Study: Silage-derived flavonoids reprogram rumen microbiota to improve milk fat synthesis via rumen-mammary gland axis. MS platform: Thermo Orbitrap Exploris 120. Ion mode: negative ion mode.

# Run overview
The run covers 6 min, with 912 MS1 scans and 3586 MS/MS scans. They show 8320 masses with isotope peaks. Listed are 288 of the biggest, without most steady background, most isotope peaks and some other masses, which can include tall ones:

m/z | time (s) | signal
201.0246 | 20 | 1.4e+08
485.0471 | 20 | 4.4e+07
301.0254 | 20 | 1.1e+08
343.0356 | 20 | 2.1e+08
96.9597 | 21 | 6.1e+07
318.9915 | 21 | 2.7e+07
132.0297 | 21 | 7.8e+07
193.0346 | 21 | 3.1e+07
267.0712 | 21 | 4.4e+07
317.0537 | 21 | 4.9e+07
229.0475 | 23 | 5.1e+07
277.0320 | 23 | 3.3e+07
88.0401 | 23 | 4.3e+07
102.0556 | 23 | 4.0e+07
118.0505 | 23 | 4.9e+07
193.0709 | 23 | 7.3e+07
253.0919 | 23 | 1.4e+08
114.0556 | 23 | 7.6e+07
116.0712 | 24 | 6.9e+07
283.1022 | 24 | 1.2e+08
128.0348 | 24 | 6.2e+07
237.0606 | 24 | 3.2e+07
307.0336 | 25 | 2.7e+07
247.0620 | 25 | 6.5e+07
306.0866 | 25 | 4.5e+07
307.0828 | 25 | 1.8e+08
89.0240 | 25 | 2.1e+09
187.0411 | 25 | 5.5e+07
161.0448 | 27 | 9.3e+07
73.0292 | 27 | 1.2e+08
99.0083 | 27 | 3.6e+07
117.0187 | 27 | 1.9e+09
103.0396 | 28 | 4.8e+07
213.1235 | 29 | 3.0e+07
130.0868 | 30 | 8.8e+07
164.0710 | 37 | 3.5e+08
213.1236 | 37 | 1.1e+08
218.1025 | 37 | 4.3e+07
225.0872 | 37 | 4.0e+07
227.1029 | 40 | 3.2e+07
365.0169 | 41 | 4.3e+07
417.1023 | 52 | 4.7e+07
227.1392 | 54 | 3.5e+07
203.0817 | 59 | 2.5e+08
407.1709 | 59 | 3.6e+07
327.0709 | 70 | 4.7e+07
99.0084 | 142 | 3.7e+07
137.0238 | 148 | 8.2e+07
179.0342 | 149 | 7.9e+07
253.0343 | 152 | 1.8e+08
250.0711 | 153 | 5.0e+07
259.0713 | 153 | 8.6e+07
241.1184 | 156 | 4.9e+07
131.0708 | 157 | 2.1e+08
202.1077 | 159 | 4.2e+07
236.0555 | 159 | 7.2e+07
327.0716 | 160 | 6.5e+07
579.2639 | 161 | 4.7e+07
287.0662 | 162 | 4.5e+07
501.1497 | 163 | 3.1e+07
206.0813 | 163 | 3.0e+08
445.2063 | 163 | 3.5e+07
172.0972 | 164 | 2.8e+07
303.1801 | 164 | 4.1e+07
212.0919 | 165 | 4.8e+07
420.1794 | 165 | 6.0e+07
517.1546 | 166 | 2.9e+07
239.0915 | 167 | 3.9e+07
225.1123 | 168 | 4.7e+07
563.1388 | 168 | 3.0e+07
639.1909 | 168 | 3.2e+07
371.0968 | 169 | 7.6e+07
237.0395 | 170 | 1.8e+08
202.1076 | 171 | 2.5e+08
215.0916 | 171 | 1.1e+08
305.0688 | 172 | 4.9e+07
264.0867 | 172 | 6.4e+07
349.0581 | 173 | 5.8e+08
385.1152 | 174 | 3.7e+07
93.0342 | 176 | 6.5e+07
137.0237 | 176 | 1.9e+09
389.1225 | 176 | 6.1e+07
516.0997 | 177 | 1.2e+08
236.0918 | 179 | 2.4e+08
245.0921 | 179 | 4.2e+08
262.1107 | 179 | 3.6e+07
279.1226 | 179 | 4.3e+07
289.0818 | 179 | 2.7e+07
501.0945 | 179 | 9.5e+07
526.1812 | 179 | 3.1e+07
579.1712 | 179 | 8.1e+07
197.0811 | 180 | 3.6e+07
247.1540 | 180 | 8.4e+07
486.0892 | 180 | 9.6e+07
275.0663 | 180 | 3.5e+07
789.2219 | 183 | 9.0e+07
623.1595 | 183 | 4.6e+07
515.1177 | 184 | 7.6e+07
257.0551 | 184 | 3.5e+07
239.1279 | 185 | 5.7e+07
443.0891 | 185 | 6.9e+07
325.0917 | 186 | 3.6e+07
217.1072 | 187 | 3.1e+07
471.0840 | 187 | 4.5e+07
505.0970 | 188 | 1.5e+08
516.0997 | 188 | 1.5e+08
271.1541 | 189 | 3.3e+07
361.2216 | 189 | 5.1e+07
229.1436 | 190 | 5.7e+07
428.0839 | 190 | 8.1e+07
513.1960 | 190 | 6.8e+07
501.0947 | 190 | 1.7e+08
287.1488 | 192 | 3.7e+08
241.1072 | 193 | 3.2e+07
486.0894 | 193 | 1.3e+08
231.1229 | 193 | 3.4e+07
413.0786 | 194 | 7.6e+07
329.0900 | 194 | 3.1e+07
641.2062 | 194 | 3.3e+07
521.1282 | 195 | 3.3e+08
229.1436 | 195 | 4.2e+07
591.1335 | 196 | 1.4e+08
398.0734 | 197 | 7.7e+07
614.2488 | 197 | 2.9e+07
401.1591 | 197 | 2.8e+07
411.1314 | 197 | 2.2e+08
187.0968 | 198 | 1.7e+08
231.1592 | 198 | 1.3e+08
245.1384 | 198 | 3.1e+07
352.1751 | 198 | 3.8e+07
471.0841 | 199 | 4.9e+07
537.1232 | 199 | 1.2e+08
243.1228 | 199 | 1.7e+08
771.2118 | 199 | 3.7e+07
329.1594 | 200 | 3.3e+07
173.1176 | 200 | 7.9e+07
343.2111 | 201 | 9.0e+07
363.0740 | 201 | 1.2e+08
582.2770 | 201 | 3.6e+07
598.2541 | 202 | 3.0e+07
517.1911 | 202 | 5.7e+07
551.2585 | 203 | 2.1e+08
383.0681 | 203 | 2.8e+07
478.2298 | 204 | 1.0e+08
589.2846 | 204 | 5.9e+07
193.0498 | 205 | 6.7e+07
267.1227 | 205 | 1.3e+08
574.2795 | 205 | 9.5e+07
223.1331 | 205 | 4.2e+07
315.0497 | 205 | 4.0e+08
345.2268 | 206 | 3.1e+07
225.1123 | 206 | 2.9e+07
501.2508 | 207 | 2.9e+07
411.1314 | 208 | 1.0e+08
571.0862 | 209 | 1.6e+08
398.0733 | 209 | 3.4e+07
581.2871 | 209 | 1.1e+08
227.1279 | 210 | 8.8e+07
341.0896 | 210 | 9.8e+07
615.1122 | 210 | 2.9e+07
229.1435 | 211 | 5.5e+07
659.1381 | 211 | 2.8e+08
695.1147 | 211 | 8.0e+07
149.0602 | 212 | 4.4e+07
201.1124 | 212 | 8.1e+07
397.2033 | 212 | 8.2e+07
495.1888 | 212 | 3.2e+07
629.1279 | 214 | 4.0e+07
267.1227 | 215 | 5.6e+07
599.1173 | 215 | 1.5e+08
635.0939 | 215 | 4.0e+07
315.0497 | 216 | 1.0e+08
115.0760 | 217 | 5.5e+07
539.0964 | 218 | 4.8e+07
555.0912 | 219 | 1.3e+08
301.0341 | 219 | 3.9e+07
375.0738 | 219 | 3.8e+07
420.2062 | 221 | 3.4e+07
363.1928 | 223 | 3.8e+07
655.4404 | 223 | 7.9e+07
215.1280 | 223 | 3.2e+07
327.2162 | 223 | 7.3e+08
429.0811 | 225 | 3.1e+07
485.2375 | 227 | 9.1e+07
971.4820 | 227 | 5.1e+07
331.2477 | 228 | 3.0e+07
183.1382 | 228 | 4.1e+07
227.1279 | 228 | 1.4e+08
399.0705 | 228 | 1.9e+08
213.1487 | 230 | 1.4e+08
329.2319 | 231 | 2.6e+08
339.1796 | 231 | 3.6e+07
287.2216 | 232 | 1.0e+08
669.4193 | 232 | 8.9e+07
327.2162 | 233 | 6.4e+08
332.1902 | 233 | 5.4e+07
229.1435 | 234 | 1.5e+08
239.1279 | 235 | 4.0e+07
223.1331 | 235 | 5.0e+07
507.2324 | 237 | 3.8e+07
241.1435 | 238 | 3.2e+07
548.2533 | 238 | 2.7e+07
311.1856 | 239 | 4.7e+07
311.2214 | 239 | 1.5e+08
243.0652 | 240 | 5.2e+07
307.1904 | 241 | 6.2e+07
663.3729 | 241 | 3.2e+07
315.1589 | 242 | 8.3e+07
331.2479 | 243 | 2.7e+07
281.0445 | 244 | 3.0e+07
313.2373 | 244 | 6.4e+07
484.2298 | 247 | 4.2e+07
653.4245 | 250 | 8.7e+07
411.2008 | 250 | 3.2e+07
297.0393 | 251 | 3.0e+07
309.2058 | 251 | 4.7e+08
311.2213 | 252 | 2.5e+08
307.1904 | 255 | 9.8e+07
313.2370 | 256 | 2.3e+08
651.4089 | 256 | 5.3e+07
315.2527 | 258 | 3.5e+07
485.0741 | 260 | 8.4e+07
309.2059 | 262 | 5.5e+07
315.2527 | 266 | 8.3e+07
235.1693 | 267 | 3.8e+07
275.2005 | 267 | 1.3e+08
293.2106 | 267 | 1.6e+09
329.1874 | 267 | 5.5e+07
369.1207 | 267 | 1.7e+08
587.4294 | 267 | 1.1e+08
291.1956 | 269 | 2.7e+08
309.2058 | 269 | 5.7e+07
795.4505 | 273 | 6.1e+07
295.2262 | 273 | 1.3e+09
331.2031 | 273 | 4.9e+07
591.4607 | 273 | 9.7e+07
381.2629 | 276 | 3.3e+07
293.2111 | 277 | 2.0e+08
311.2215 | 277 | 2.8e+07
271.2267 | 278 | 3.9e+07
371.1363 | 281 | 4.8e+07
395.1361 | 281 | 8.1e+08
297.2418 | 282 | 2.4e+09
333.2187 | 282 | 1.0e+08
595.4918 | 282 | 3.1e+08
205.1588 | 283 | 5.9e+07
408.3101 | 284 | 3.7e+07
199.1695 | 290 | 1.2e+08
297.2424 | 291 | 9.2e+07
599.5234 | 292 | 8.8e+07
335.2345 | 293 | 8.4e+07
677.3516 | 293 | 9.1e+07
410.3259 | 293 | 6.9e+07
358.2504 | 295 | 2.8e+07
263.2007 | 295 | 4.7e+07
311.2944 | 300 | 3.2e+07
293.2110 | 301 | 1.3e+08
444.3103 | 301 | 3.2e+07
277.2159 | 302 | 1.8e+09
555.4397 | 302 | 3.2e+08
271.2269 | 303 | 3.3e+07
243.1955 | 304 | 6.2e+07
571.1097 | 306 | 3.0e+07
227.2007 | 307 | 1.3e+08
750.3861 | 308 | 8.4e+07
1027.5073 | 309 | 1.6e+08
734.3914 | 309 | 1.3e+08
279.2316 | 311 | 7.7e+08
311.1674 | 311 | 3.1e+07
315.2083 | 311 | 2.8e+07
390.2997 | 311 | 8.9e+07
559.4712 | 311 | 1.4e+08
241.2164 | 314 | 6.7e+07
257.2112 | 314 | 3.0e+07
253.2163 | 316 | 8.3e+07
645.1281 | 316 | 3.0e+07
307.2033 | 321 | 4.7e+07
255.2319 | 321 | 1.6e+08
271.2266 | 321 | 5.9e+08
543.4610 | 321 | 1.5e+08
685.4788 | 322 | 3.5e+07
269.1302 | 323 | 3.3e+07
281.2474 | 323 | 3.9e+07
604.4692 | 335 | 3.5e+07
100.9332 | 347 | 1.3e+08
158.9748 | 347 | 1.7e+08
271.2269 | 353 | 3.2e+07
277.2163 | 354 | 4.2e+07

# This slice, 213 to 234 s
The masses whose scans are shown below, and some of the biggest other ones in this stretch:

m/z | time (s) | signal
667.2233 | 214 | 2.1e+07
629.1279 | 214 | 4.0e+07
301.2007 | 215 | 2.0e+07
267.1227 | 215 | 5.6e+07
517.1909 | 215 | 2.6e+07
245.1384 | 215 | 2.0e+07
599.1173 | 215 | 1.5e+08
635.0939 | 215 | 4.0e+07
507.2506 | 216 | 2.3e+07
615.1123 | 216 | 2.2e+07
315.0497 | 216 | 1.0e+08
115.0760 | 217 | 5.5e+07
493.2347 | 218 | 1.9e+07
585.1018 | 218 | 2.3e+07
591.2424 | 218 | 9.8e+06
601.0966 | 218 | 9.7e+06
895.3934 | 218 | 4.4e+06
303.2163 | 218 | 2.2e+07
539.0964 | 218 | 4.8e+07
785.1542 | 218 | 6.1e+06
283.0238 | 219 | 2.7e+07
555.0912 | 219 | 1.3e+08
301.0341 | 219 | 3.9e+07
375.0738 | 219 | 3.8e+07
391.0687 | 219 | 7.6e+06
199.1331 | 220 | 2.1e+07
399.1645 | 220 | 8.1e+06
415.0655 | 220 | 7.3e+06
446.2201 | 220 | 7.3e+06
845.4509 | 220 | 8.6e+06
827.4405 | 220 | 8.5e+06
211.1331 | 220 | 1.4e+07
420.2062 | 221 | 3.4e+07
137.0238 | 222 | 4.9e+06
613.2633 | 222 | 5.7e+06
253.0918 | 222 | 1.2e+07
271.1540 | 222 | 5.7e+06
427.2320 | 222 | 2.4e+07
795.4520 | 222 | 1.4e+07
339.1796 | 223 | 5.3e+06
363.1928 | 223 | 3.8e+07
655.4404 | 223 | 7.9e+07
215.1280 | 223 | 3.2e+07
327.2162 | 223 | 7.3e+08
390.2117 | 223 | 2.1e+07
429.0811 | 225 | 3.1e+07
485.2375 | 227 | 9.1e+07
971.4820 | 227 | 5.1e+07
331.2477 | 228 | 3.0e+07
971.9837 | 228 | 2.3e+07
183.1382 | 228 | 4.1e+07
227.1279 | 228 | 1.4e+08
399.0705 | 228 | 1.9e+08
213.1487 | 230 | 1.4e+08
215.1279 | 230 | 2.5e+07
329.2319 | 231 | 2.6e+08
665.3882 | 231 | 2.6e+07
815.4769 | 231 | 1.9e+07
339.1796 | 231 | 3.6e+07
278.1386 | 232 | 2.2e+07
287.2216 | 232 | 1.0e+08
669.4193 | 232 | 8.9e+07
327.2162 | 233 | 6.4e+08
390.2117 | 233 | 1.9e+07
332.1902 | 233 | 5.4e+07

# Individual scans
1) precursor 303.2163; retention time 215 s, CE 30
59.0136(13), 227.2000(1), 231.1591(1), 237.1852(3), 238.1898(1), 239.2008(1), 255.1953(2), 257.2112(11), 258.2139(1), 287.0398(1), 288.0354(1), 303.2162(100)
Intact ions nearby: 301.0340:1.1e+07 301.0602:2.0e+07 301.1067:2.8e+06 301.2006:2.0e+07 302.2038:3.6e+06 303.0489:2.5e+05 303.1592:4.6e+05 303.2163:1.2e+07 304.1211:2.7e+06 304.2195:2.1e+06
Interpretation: Ion formula C16H31O5-; adduct and structure open.
Annotated peaks:
303.2162 C16H31O5- (precursor)
257.2112 C15H29O3- (loss of CH2O2)
255.1953 C15H27O3- (loss of CH4O2)
239.2008 C15H27O2- (loss of CH2O2 + H2O)
237.1852 C15H25O2-
231.1591 C12H23O4- (loss of C4H8O)
227.2000 C14H27O2- (loss of C2H4O3)
59.0136 C2H3O2-

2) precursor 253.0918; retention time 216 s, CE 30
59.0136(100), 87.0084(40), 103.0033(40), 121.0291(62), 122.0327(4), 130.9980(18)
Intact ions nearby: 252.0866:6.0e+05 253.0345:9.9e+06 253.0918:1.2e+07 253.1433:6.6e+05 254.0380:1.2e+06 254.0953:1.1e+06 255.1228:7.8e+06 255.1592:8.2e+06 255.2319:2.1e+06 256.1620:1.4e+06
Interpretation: Ion formula C9H17O8-; adduct and structure open.
Possible structures for C7H14O6 [M+CH3COO]- (probability):
Quebrachitol, COC1C(O)C(O)C(O)C(O)C1O: 10%
Methyl beta-galactoside, COC1OC(CO)C(O)C(O)C1O: 4%
other: 86%
Annotated peaks:
130.9980 C4H3O5-
121.0291 C7H5O2-
103.0033 C3H3O4-
87.0084 C3H3O3-
59.0136 C2H3O2-

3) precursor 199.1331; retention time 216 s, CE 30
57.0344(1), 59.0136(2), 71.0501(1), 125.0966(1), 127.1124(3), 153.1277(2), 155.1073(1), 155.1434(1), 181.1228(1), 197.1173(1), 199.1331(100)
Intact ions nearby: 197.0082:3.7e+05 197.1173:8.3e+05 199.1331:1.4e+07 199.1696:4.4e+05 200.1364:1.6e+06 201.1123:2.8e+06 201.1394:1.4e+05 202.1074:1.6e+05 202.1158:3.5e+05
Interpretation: Ion formula C11H19O3-; adduct and structure open.
Annotated peaks:
199.1331 C11H19O3- (precursor)
181.1228 C11H17O2- (loss of H2O)
155.1434 C10H19O- (loss of CO2)
155.1073 C9H15O2- (loss of C2H4O)
153.1277 C10H17O- (loss of CH2O2)
127.1124 C8H15O- (loss of C3H4O2)
125.0966 C8H13O- (loss of C3H6O2)
71.0501 C4H7O-
59.0136 C2H3O2-
57.0344 C3H5O-

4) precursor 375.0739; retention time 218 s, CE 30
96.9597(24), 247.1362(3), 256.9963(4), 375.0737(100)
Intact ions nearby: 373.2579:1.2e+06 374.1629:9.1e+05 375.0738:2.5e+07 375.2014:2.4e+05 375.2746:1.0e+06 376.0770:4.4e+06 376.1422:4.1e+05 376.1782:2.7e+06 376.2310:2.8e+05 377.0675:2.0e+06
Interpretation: Best ion formula, uncertain: C15H19O9S-.
Annotated peaks:
375.0737 C15H19O9S- (precursor)
256.9963 C6H9O9S-
96.9597 HO4S-

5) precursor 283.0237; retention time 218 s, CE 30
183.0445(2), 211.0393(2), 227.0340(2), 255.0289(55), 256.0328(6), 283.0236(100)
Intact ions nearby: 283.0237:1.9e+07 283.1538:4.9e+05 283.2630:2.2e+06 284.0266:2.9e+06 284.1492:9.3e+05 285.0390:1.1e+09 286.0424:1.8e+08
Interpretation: C15H7O6-; most likely C15H8O6 as [M-H]-. No structure assigned.
Annotated peaks:
283.0236 C15H7O6- (precursor)
211.0393 C13H7O3- (loss of C2O3)
183.0445 C12H7O2- (loss of C3O4)

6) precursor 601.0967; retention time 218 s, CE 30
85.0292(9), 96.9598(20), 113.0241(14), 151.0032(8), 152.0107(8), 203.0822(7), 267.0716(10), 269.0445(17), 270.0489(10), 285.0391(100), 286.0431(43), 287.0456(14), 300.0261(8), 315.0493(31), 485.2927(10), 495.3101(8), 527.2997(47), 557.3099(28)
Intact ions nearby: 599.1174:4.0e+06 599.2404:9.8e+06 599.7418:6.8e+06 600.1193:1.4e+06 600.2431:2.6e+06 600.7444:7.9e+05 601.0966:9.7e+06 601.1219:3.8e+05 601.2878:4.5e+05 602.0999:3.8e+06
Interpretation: Best ion formula, uncertain: C31H21O13-. Another ion of the same compound would help confirm this.

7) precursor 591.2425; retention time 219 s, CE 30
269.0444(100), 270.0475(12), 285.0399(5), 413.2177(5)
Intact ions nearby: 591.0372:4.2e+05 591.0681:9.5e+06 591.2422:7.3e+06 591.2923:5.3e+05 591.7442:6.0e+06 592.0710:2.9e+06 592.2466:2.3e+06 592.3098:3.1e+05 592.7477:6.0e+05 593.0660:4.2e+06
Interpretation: Likely multiply charged ion. Another ion of the same compound would help confirm this. The spectrum may be mixed.

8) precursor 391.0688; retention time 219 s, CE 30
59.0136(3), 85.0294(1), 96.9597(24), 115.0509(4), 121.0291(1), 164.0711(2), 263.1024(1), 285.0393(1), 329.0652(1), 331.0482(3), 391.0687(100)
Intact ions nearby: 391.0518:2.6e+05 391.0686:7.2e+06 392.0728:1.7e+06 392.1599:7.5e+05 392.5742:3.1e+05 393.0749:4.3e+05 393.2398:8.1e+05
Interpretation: Best ion formula, uncertain: C15H19O10S-.
Annotated peaks:
391.0687 C15H19O10S- (precursor)
331.0482 C13H15O8S- (loss of C2H4O2)
96.9597 HO4S-
59.0136 C2H3O2-

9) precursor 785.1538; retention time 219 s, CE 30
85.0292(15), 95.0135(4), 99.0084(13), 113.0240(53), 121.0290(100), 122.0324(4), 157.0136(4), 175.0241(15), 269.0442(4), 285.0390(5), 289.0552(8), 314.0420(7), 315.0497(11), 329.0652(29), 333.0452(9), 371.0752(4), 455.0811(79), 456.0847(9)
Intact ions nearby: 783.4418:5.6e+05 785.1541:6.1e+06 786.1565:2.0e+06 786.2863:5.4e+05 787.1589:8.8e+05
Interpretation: Ion formula C36H33O20-; adduct and structure open.
Annotated peaks:
455.0811 C19H19O13-
333.0452 C12H13O11-
329.0652 C17H13O7-
315.0497 C16H11O7-
289.0552 C11H13O9-
285.0390 C15H9O6-
175.0241 C6H7O6-
121.0290 C7H5O2-
113.0240 C5H5O3-
99.0084 C4H3O3-
95.0135 C5H3O2-
85.0292 C4H5O2-

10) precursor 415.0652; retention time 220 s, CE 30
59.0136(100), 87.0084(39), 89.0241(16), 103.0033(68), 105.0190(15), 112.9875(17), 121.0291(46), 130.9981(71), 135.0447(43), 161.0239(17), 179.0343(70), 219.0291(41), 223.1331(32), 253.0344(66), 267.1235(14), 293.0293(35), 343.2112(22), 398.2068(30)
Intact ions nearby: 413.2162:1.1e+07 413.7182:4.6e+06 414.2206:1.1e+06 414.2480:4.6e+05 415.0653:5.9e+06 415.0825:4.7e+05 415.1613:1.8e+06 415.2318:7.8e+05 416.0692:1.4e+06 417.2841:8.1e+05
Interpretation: C20H15O10-; most likely C20H16O10 as [M-H]-. No structure assigned.
Possible structures for C20H16O10 [M-H]- (probability):
O=C(C=Cc1ccc(O)c(O)c1)OC(C(=O)O)C(OC(=O)c1ccccc1)C(=O)O (in silico): 20%
other: 80%
Annotated peaks:
293.0293 C13H9O8-
253.0344 C11H9O7-
219.0291 C11H7O5-
179.0343 C9H7O4-
161.0239 C9H5O3-
135.0447 C8H7O2-
130.9981 C4H3O5-
121.0291 C7H5O2-
112.9875 C4HO4-
105.0190 C3H5O4-
103.0033 C3H3O4-
89.0241 C3H5O3-
87.0084 C3H3O3-
59.0136 C2H3O2-

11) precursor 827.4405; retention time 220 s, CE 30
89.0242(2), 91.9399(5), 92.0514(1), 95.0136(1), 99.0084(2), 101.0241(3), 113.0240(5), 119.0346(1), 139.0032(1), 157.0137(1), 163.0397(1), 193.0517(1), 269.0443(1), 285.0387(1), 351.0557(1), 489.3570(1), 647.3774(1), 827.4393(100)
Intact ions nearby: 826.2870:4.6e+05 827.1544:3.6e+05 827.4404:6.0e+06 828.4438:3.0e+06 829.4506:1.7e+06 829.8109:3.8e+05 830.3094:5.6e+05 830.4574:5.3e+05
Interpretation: Ion formula C42H67O16-; adduct and structure open.
Annotated peaks:
827.4393 C42H67O16- (precursor)
647.3774 C36H55O10-
489.3570 C30H49O5-
351.0557 C12H15O12-
285.0387 C15H9O6-
269.0443 C15H9O5-
163.0397 C9H7O3-
157.0137 C6H5O5-
119.0346 C4H7O4-
113.0240 C5H5O3-
101.0241 C4H5O3-
99.0084 C4H3O3-
95.0136 C5H3O2-
89.0242 C3H5O3-

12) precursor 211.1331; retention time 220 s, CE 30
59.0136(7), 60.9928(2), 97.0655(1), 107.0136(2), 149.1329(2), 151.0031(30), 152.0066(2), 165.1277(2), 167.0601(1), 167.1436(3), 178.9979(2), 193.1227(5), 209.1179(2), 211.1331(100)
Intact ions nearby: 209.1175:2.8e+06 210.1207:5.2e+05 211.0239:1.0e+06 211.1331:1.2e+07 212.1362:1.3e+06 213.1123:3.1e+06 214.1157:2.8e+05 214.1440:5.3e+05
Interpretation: Ion formula C12H19O3-; adduct and structure open. May be an in-source fragment.

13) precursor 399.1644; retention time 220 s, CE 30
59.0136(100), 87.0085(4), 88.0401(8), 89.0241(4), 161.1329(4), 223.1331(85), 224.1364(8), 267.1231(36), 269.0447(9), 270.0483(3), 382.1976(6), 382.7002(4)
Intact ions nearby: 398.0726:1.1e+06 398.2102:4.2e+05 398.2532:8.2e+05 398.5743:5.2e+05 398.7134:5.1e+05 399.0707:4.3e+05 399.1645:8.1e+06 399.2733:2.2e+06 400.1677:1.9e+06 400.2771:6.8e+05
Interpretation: Best ion formula, uncertain: C19H27O9-.
Annotated peaks:
267.1231 C14H19O5-
223.1331 C13H19O3-
89.0241 C3H5O3-
59.0136 C2H3O2-

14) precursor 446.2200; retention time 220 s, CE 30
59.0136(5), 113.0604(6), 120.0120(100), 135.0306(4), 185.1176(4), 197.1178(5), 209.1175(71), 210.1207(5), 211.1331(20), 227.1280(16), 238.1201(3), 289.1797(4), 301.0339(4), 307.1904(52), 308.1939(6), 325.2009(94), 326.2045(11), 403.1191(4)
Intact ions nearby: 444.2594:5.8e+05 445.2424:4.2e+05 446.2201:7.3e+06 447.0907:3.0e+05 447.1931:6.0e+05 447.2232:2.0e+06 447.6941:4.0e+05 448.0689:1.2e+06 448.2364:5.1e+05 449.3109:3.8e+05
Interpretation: C21H36NO7S-; most likely C21H37NO7S as [M-H]-. No structure assigned.
Annotated peaks:
325.2009 C18H29O5-
307.1904 C18H27O4-
227.1280 C12H19O4-
211.1331 C12H19O3-
209.1175 C12H17O3-
197.1178 C11H17O3-
185.1176 C10H17O3-
120.0120 C3H6NO2S-
113.0604 C6H9O2-
59.0136 C2H3O2-

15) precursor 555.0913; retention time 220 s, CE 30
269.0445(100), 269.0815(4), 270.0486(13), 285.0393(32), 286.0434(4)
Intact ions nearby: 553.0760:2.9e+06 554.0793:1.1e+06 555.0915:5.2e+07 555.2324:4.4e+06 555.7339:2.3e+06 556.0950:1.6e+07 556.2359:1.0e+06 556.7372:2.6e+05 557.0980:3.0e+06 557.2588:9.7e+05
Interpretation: Best ion formula, uncertain: C30H19O11-.
Annotated peaks:
285.0393 C15H9O6-
269.0445 C15H9O5-

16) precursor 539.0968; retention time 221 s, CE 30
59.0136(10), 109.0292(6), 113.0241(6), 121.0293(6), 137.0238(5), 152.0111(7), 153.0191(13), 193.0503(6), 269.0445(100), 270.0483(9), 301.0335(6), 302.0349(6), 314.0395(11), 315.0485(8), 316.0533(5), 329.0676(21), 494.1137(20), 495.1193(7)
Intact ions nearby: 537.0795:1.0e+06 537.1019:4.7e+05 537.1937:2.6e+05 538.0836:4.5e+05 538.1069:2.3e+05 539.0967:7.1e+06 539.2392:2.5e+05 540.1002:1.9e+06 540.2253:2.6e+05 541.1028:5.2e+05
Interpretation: Best ion formula, uncertain: C30H19O10-.
Annotated peaks:
301.0335 C15H9O7-
269.0445 C15H9O5-
193.0503 C10H9O4-
153.0191 C7H5O4-
137.0238 C7H5O3-
121.0293 C7H5O2-
113.0241 C5H5O3-
109.0292 C6H5O2-
59.0136 C2H3O2-

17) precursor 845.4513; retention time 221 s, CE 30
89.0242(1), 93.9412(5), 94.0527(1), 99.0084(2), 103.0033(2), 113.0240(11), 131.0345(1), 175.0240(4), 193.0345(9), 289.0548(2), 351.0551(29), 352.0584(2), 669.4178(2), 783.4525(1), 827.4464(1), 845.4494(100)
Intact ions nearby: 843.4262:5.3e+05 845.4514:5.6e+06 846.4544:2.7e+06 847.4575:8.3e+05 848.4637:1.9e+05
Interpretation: C42H69O17-; most likely C42H70O17 as [M-H]-. No structure assigned.
Annotated peaks:
845.4494 C42H69O17- (precursor)
669.4178 C36H61O11-
351.0551 C12H15O12-
289.0548 C11H13O9-
193.0345 C6H9O7-
175.0240 C6H7O6-
131.0345 C5H7O4-
113.0240 C5H5O3-
103.0033 C3H3O4-
99.0084 C4H3O3-

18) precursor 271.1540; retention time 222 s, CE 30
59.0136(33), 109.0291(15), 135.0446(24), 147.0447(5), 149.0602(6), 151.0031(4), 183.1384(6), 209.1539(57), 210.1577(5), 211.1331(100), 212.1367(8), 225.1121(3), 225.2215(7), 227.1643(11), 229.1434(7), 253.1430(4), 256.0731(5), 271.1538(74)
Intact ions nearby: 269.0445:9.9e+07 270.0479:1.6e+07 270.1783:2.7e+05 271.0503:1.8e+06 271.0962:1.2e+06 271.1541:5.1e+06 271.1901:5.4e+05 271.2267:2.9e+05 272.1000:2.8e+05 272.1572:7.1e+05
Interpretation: Ion formula C14H23O5-; adduct and structure open.
Annotated peaks:
271.1538 C14H23O5- (precursor)
253.1430 C14H21O4- (loss of H2O)
229.1434 C12H21O4- (loss of C2H2O)
227.1643 C13H23O3- (loss of CO2)
211.1331 C12H19O3- (loss of C2H4O2)
209.1539 C13H21O2- (loss of CH2O3)
183.1384 C11H19O2- (loss of C3H4O3)
149.0602 C9H9O2-
147.0447 C9H7O2-
135.0446 C8H7O2-
109.0291 C6H5O2-
59.0136 C2H3O2-

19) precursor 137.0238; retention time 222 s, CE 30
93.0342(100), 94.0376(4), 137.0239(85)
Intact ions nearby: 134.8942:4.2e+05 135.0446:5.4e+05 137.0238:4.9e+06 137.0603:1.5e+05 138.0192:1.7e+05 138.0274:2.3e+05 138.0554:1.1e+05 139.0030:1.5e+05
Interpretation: [M-H]- of C7H6O3; best candidate, uncertain: Salicylic acid, O=C(O)c1ccccc1O.
Possible structures for C7H6O3 [M-H]- (probability):
Salicylic acid, O=C(O)c1ccccc1O: 52%
4-Hydroxybenzoic acid, O=C(O)c1ccc(O)cc1: 18%
O=C(O)C1=CC(=CO)C=C1: 5%
other: 25%
Annotated peaks:
137.0239 C7H5O3- (precursor)
93.0342 C6H5O- (loss of CO2)

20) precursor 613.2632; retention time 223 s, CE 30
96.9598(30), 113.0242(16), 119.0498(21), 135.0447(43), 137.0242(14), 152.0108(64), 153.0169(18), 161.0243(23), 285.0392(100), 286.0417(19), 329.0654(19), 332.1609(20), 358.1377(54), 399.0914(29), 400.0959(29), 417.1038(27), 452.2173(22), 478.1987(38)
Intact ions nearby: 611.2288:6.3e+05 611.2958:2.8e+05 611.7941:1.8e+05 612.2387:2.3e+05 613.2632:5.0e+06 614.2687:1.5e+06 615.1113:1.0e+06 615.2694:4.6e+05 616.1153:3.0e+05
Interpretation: Small ions: 113.0242 C5H5O3-. Commonly read as 113.0242 (hexuronic acid or hexose fragment), though other structures fit.

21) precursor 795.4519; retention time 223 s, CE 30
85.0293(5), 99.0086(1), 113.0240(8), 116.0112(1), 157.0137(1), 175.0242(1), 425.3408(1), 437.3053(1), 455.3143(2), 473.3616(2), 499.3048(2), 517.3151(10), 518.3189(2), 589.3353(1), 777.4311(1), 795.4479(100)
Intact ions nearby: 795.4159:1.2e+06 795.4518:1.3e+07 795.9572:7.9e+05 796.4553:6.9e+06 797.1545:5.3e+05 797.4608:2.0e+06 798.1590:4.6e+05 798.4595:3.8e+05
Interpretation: Best ion formula, uncertain: C42H67O14-.
Annotated peaks:
795.4479 C42H67O14- (precursor)
589.3353 C33H49O9-
517.3151 C30H45O7-
499.3048 C30H43O6-
473.3616 C30H49O4-
455.3143 C29H43O4-
437.3053 C29H41O3-
425.3408 C29H45O2-
175.0242 C6H7O6-
157.0137 C6H5O5-
113.0240 C5H5O3-
99.0086 C4H3O3-
85.0293 C4H5O2-

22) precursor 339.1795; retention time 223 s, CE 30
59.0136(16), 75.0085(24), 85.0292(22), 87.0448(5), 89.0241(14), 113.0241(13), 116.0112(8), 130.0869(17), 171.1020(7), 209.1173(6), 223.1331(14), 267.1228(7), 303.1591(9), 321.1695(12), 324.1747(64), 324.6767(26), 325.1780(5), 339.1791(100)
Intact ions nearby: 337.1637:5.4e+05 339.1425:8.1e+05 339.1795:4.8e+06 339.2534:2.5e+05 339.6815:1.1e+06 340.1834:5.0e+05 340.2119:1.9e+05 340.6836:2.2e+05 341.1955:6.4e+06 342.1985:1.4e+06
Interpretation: Best ion formula, uncertain: C18H27O6-. Another ion of the same compound would help confirm this.
Annotated peaks:
339.1791 C18H27O6- (precursor)
321.1695 C18H25O5- (loss of H2O)
303.1591 C18H23O4- (loss of 2 H2O)
267.1228 C14H19O5- (loss of C4H8O)
223.1331 C13H19O3-
209.1173 C12H17O3-
171.1020 C9H15O3-
113.0241 C5H5O3-
89.0241 C3H5O3-
87.0448 C4H7O2-
85.0292 C4H5O2-
75.0085 C2H3O3-
59.0136 C2H3O2-

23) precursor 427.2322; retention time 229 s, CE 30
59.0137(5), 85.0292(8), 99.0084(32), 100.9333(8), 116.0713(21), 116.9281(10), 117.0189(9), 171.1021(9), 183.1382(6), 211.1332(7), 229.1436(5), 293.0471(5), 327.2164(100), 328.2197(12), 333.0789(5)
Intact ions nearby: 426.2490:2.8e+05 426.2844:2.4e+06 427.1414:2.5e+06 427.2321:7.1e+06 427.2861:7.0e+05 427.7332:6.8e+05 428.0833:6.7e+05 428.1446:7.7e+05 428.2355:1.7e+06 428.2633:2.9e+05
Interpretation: Ion formula C22H35O8-; adduct and structure open.
Annotated peaks:
327.2164 C18H31O5-
229.1436 C12H21O4-
211.1332 C12H19O3-
183.1382 C11H19O2-
171.1021 C9H15O3-
117.0189 C4H5O4-
99.0084 C4H3O3-
85.0292 C4H5O2-
59.0137 C2H3O2-

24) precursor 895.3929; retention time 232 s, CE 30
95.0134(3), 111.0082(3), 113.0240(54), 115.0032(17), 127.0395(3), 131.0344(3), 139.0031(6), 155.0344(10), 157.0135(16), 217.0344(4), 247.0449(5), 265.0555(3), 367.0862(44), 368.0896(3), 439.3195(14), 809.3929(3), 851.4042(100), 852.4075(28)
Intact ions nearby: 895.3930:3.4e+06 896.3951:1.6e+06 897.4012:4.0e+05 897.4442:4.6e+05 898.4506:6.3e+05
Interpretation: C44H63O19-; most likely C44H64O19 as [M-H]-. No structure assigned.
Annotated peaks:
851.4042 C43H63O17- (loss of CO2)
439.3195 C29H43O3-
367.0862 C13H19O12-
247.0449 C9H11O8-
217.0344 C8H9O7-
157.0135 C6H5O5-
155.0344 C7H7O4-
115.0032 C4H3O4-
113.0240 C5H5O3-

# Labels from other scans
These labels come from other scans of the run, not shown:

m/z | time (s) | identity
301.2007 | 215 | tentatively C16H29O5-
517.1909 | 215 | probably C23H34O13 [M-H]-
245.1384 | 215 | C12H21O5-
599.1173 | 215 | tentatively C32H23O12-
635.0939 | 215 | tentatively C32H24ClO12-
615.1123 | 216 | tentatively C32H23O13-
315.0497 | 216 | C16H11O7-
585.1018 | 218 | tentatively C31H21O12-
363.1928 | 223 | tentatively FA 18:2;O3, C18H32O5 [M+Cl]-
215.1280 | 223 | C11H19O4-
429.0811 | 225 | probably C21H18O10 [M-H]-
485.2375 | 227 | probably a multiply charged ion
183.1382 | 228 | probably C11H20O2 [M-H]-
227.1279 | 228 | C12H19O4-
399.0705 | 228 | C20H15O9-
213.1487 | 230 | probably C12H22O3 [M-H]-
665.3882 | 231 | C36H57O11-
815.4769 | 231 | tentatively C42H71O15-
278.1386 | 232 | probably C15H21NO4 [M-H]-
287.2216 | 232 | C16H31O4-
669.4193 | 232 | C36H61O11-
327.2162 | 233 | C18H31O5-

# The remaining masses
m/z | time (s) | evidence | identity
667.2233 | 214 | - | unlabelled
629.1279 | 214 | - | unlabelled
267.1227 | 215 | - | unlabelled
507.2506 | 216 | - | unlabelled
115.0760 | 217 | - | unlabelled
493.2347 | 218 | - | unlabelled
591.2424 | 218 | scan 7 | probably a multiply charged ion
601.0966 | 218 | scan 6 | tentatively C31H21O13-
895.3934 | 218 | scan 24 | probably C44H64O19 [M-H]-
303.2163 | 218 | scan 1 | C16H31O5-
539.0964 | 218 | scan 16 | tentatively C30H19O10-
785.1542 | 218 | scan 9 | C36H33O20-
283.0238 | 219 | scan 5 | probably C15H8O6 [M-H]-
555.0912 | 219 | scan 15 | tentatively C30H19O11-
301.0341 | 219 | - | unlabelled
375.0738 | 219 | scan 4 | tentatively C15H19O9S-
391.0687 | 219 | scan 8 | tentatively C15H19O10S-
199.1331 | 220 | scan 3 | C11H19O3-
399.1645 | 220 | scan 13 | tentatively C19H27O9-
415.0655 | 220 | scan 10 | probably C20H16O10 [M-H]-
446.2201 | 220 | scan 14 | probably C21H37NO7S [M-H]-
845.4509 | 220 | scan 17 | probably C42H70O17 [M-H]-
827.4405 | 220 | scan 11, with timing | probably [M-H-H2O]- of the molecule that gives 845.4509 (C42H70O17)
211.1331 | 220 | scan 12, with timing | C12H19O3-, probably an in-source fragment of the molecule that gives 446.2201 (C21H37NO7S)
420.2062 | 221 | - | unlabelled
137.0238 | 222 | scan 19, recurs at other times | tentatively Salicylic acid, C7H6O3 [M-H]- (perhaps background, or a peak's tail)
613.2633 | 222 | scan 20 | unlabelled
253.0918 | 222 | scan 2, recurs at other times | C9H17O8- (perhaps background, or a peak's tail)
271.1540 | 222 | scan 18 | C14H23O5-
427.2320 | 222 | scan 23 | C22H35O8-
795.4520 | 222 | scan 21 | tentatively C42H67O14-
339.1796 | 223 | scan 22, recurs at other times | tentatively C18H27O6- (perhaps background, or a peak's tail)
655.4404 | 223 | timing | probably [2M-H]- of the molecule that gives 363.1928 (tentatively FA 18:2;O3)
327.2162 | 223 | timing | probably [M-H]- of the molecule that gives 363.1928 (tentatively FA 18:2;O3)
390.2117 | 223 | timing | probably [M+NO3]- of the molecule that gives 363.1928 (tentatively FA 18:2;O3)
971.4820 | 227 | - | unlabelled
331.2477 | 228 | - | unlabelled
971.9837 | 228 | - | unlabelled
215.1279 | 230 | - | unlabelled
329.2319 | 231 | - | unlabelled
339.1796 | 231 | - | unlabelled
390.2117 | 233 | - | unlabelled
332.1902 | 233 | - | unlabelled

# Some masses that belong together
- At 220 s, 2 masses probably come from one molecule, C42H70O17: 845.4509 [M-H]- and 827.4405 [M-H-H2O]-.
- At 220 s, 2 masses probably come from one molecule, C21H37NO7S: 446.2201 [M-H]- and 211.1331 fragment.
- At 223 s, 4 masses probably come from one molecule, tentatively FA 18:2;O3 (C18H32O5): 363.1928 [M+Cl]-, 327.2162 [M-H]-, 390.2117 [M+NO3]- and 655.4404 [2M-H]-.